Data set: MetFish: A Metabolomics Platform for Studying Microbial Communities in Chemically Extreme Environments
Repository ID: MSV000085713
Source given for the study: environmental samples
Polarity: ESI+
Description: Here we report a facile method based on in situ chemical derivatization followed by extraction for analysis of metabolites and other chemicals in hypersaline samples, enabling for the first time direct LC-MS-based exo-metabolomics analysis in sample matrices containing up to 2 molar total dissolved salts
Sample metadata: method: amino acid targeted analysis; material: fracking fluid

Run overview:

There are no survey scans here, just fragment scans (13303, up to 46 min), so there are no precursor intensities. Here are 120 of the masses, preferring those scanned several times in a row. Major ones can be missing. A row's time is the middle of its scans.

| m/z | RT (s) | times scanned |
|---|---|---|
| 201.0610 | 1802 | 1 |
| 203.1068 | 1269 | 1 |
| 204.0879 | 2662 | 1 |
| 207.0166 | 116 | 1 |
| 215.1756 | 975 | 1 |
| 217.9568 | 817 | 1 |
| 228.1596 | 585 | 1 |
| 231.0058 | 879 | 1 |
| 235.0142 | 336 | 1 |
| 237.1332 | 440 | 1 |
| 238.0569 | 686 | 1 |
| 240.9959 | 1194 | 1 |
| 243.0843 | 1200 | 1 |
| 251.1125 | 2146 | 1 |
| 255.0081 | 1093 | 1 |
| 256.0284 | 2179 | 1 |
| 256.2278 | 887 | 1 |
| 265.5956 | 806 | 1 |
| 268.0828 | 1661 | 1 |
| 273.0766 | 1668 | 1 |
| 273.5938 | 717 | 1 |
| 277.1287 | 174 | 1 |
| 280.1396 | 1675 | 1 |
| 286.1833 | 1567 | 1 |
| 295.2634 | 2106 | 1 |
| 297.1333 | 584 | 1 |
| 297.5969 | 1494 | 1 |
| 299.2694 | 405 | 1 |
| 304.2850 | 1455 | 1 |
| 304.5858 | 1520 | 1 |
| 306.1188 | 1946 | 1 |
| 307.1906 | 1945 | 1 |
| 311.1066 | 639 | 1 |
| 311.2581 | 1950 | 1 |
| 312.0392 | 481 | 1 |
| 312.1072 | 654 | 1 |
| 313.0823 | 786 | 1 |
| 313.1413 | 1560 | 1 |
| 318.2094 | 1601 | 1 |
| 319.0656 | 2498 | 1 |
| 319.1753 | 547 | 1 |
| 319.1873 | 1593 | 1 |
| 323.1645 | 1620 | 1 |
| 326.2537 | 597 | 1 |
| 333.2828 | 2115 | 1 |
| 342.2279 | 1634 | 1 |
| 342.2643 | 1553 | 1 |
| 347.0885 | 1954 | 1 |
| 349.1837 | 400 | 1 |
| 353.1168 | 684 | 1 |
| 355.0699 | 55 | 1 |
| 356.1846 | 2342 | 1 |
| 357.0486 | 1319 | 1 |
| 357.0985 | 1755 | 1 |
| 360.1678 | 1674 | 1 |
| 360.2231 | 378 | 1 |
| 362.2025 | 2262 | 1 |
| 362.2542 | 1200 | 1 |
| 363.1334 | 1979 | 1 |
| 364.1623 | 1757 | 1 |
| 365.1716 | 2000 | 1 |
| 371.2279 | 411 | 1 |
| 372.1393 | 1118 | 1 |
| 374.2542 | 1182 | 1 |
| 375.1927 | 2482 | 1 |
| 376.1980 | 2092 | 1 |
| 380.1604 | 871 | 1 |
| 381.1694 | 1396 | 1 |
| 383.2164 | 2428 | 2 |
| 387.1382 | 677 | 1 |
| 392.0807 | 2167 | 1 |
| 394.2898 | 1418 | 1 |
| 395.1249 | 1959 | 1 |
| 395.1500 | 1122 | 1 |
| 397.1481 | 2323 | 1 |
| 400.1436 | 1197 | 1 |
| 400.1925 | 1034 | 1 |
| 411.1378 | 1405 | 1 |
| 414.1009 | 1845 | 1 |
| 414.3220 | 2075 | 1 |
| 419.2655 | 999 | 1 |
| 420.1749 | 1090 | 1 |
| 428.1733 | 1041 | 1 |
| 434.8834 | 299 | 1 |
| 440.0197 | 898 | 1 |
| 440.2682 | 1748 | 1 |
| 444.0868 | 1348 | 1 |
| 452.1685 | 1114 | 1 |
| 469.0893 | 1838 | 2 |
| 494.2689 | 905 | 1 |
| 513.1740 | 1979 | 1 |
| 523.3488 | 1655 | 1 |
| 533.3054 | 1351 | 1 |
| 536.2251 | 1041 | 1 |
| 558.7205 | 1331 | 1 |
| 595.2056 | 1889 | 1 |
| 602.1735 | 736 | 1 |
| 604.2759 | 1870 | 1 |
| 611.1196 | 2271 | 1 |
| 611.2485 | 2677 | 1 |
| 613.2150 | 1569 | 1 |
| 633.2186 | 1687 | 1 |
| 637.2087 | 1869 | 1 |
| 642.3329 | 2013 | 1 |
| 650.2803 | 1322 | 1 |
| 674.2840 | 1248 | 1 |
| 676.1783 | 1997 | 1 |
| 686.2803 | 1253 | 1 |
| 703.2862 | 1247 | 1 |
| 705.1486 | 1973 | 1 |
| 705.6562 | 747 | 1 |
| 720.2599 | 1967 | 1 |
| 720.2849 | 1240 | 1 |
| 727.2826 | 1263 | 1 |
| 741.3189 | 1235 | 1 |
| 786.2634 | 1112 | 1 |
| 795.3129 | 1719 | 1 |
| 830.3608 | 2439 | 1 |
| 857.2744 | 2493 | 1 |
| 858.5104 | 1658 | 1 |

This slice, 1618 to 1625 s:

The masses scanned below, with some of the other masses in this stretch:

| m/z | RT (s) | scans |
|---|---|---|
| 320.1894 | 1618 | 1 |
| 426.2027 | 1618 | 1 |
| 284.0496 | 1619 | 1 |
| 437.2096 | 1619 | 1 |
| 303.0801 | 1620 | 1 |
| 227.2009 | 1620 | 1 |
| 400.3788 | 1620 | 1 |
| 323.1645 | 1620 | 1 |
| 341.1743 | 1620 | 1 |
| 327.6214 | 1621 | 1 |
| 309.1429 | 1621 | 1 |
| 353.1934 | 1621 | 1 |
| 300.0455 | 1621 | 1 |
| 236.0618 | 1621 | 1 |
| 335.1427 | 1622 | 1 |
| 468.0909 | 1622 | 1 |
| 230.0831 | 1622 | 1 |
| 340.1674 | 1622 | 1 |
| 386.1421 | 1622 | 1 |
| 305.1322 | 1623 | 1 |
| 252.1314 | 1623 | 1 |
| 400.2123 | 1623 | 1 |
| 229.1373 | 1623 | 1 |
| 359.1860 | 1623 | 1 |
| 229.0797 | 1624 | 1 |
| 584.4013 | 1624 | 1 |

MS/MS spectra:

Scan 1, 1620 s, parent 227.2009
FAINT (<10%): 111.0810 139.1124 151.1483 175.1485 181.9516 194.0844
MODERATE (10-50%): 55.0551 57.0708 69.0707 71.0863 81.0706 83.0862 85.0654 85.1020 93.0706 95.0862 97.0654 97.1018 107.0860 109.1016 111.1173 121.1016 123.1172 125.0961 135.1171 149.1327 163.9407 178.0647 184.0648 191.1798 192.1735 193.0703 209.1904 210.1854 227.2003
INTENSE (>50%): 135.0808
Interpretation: The ion is C14H27O2+.
Assigned peaks: 55.0551 C4H7+; 57.0708 C4H9+; 69.0707 C5H9+; 71.0863 C5H11+; 81.0706 C6H9+; 83.0862 C6H11+; 85.0654 C5H9O+; 85.1020 C6H13+; 93.0706 C7H9+; 95.0862 C7H11+; 97.0654 C6H9O+; 97.1018 C7H13+; 107.0860 C8H11+; 109.1016 C8H13+; 111.0810 C7H11O+; 111.1173 C8H15+; 121.1016 C9H13+; 123.1172 C9H15+; 125.0961 C8H13O+; 139.1124 C9H15O+ (C5H12O lost); 149.1327 C11H17+; 151.1483 C11H19+ (C3H8O2 lost); 175.1485 C13H19+; 191.1798 C14H23+ (2 H2O lost); 209.1904 C14H25O+ (H2O lost); 227.2003 C14H27O2+ precursor

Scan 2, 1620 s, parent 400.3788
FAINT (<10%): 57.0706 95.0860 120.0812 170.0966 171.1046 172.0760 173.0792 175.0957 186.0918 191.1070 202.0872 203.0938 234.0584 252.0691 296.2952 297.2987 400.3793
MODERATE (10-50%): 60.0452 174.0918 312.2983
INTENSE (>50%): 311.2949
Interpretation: Tentative composition C24H50NO3+.
Assigned peaks: 60.0452 C2H6NO+; 311.2949 C20H39O2+ (C4H11NO lost); 400.3793 C24H50NO3+ precursor

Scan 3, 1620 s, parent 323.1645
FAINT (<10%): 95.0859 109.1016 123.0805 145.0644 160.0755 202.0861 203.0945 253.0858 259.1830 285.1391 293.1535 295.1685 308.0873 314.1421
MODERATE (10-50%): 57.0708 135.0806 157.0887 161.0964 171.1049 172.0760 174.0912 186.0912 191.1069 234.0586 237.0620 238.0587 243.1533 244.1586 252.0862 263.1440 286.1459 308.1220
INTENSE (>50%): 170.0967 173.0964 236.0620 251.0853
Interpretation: Tentative composition C21H23O3+.

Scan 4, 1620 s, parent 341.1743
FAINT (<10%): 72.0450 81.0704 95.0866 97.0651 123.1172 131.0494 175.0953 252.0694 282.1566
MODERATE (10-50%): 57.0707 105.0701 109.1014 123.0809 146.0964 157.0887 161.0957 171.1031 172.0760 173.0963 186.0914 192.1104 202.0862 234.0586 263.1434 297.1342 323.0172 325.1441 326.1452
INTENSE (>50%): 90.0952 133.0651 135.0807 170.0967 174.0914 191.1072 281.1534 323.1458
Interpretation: Tentative composition C21H25O4+.

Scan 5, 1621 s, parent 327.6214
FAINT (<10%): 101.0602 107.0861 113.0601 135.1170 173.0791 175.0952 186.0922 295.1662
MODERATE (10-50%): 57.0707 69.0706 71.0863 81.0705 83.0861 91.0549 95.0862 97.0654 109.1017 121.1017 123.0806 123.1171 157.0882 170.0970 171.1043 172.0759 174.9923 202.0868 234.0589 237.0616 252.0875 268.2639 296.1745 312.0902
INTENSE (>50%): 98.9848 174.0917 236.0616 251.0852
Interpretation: By mass alone: 123.1171 C9H15+, 121.1017 C9H13+, 113.0601 C6H9O2+, 109.1017 C8H13+, 107.0861 C8H11+, 101.0602 C5H9O2+, 97.0654 C6H9O+, 95.0862 C7H11+, 91.0549 C7H7+, 83.0861 C6H11+, 81.0705 C6H9+, 71.0863 C5H11+, 69.0706 C5H9+, 57.0707 C4H9+.

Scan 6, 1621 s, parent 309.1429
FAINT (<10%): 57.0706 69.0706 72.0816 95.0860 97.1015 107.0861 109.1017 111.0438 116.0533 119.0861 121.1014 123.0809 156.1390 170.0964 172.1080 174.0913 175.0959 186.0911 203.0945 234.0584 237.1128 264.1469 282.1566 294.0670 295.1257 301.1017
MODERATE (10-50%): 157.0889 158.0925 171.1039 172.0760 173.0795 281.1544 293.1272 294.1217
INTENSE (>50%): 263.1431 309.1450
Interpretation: By mass alone: 123.0809 C8H11O+, 121.1014 C9H13+, 119.0861 C9H11+, 109.1017 C8H13+, 69.0706 C5H9+, 57.0706 C4H9+.

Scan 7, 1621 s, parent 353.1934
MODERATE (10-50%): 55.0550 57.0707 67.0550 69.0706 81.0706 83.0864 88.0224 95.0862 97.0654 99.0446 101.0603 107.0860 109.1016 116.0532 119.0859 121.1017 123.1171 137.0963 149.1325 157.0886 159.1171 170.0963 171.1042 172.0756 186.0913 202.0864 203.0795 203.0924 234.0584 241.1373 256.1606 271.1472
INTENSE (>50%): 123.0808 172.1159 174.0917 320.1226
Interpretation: By mass alone: 159.1171 C12H15+, 123.1171 C9H15+, 121.1017 C9H13+, 119.0859 C9H11+, 109.1016 C8H13+, 107.0860 C8H11+, 101.0603 C5H9O2+, 99.0446 C5H7O2+, 97.0654 C6H9O+, 95.0862 C7H11+, 83.0864 C6H11+, 81.0706 C6H9+, 69.0706 C5H9+, 67.0550 C5H7+, 57.0707 C4H9+, 55.0550 C4H7+.

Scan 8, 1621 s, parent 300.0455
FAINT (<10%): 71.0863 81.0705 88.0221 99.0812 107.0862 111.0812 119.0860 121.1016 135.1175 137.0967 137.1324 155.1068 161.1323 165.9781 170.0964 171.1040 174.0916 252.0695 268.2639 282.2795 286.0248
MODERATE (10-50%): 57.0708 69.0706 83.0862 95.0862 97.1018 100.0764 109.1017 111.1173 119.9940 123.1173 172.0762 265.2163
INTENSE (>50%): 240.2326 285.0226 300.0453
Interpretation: By mass alone: 99.0812 C6H11O+, 97.1018 C7H13+, 95.0862 C7H11+, 83.0862 C6H11+, 81.0705 C6H9+, 71.0863 C5H11+, 69.0706 C5H9+, 57.0708 C4H9+.

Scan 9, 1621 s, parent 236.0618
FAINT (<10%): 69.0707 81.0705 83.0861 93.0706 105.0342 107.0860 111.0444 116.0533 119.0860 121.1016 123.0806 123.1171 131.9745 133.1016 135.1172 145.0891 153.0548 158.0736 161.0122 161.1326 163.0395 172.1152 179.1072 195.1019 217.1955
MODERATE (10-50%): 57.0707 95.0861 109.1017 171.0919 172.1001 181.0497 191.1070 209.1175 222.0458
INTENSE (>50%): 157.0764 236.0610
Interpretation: By mass alone: 157.0764 C10H9N2+.

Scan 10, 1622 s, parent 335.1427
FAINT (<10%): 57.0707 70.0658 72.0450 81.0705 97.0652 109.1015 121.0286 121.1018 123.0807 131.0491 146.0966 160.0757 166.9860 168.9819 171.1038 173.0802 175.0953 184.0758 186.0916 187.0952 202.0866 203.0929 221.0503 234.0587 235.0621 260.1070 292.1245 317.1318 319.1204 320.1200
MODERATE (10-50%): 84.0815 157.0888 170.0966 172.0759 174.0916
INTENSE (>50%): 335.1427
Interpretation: [M+H]+ of C17H22N2O3S; a weak lead is 1-[5-(dimethylamino)naphthalen-1-yl]sulfonylpiperidin-3-ol, CN(C)c1cccc2c(S(=O)(=O)N3CCCC(O)C3)cccc12 or something close to it. Likely class: Naphthalenes.
Assigned peaks: 57.0707 C4H9+; 70.0658 C4H8N+; 72.0450 C3H6NO+; 81.0705 C6H9+; 84.0815 C5H10N+; 97.0652 C6H9O+; 109.1015 C8H13+; 121.0286 C7H5O2+; 121.1018 C9H13+; 123.0807 C8H11O+; 131.0491 C9H7O+; 146.0966 C10H12N+; 157.0888 C11H11N+•; 160.0757 C10H10NO+; 172.0759 C11H10NO+; 184.0758 C12H10NO+; 186.0916 C12H12NO+; 202.0866 C12H12NO2+; 234.0587 C12H12NO2S+; 292.1245 C15H20N2O2S+•; 320.1200 C16H20N2O3S+•; 335.1427 C17H23N2O3S+ precursor
Possible structures for C17H22N2O3S [M+H]+ (probability): 1-[5-(dimethylamino)naphthalen-1-yl]sulfonylpiperidin-3-ol, CN(C)c1cccc2c(S(=O)(=O)N3CCCC(O)C3)cccc12, p=0.41; 1-[5-(dimethylamino)naphthalen-1-yl]sulfonylpiperidin-4-ol, CN(C)c1cccc2c(S(=O)(=O)N3CCC(O)CC3)cccc12, p=0.17; CN(C)c1cccc2c(S(=O)(=O)N3CCCC3CO)cccc12, p=0.04; none of these, p=0.38

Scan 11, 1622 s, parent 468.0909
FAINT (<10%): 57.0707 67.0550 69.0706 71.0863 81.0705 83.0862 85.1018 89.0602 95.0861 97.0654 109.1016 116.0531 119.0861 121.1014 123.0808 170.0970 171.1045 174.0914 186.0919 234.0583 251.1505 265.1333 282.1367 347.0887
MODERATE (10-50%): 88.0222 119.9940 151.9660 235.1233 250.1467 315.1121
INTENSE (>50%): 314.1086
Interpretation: By mass alone: 57.0707 C4H9+. Ranked ion formulas (unconfirmed): C19H22N3O7S2+, score 0.17.

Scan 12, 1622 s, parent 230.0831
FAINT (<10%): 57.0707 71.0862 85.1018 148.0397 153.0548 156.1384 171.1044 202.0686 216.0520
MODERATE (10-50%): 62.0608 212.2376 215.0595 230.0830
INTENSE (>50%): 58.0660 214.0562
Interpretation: Ion C13H13N2S+, likely [M+H]+ of C13H12N2S; structure open. What was isolated is the M+1 isotope of that ion.

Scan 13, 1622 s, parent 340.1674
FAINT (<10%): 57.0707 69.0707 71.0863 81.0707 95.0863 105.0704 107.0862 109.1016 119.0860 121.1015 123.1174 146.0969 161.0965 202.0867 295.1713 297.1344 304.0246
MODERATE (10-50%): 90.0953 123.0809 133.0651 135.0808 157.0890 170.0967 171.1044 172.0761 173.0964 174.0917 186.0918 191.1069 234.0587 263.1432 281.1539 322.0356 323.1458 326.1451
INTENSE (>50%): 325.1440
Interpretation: By mass alone: 146.0969 C10H12N+, 123.1174 C9H15+, 123.0809 C8H11O+, 121.1015 C9H13+, 119.0860 C9H11+, 109.1016 C8H13+, 105.0704 C8H9+, 95.0863 C7H11+, 71.0863 C5H11+, 57.0707 C4H9+. Ranked ion formulas (unconfirmed): C19H22N3O3+, score 0.08.

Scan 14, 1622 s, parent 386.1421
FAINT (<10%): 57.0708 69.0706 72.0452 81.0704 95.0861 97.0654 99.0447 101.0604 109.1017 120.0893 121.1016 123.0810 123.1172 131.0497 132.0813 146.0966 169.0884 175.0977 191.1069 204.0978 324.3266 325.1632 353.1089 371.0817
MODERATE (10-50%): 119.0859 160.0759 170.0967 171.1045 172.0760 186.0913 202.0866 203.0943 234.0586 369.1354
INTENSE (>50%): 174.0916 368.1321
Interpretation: Ion C21H24NO4S+, likely [M+H]+ of C21H23NO4S; structure open. Likely class: Naphthalenes.
Assigned peaks: 57.0708 C4H9+; 69.0706 C5H9+; 72.0452 C3H6NO+; 81.0704 C6H9+; 95.0861 C7H11+; 97.0654 C6H9O+; 99.0447 C5H7O2+; 101.0604 C5H9O2+; 109.1017 C8H13+; 119.0859 C9H11+; 121.1016 C9H13+; 123.0810 C8H11O+; 123.1172 C9H15+; 131.0497 C9H7O+; 132.0813 C9H10N+; 146.0966 C10H12N+; 160.0759 C10H10NO+; 172.0760 C11H10NO+; 191.1069 C12H15O2+; 202.0866 C12H12NO2+; 203.0943 C12H13NO2+•; 234.0586 C12H12NO2S+; 368.1321 C21H22NO3S+ (H2O lost)

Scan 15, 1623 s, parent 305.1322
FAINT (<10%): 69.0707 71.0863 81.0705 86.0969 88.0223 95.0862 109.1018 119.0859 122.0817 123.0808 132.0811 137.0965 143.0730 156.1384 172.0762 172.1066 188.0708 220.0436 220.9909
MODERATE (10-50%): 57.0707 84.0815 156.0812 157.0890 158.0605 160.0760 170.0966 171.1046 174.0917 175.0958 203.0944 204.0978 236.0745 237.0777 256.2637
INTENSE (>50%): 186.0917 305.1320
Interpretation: Ion C16H21N2O2S+, likely [M+H]+ of C16H20N2O2S; structure open.
Assigned peaks: 57.0707 C4H9+; 69.0707 C5H9+; 71.0863 C5H11+; 81.0705 C6H9+; 84.0815 C5H10N+; 86.0969 C5H12N+; 88.0223 C3H6NS+; 95.0862 C7H11+; 109.1018 C8H13+; 119.0859 C9H11+; 123.0808 C8H11O+; 132.0811 C9H10N+; 137.0965 C9H13O+; 156.0812 C11H10N+; 157.0890 C11H11N+•; 158.0605 C10H8NO+; 160.0760 C10H10NO+; 172.0762 C11H10NO+; 186.0917 C12H12NO+; 188.0708 C11H10NO2+; 203.0944 C12H13NO2+•; 204.0978 C13H16S+•; 220.0436 C11H10NO2S+ (C5H11N lost); 236.0745 C12H14NO2S+ (C4H7N lost); 305.1320 C16H21N2O2S+ precursor

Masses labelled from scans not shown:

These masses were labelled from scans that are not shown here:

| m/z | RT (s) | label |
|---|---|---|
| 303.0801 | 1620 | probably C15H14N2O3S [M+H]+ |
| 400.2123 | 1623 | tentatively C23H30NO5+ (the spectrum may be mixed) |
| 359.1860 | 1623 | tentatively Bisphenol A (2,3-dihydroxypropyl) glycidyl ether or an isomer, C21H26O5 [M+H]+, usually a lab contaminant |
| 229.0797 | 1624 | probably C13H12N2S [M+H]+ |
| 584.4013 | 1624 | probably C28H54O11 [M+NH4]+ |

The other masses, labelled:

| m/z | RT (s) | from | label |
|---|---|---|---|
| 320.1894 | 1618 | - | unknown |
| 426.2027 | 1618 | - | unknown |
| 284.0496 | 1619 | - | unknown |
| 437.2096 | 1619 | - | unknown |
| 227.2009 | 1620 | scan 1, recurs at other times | C14H27O2+ (perhaps background, or a peak's tail) |
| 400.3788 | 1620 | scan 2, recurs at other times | tentatively C24H50NO3+ (perhaps background, or a peak's tail) |
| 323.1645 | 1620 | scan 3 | tentatively C21H23O3+ |
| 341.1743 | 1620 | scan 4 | tentatively C21H25O4+ |
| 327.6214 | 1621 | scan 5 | unknown |
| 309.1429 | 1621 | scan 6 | unknown |
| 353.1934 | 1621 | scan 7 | unknown |
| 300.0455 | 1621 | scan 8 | unknown |
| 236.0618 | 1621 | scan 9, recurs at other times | unknown (perhaps background, or a peak's tail) |
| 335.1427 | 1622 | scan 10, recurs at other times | tentatively 1-[5-(dimethylamino)naphthalen-1-yl]sulfonylpiperidin-3-ol or an isomer, C17H22N2O3S [M+H]+ (perhaps background, or a peak's tail) |
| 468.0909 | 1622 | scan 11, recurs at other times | unknown (perhaps background, or a peak's tail) |
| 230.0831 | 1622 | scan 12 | perhaps an isotope peak of C13H13N2S+ |
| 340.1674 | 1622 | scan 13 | unknown |
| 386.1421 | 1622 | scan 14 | probably C21H23NO4S [M+H]+ |
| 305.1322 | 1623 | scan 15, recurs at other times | probably C16H20N2O2S [M+H]+ (perhaps background, or a peak's tail) |
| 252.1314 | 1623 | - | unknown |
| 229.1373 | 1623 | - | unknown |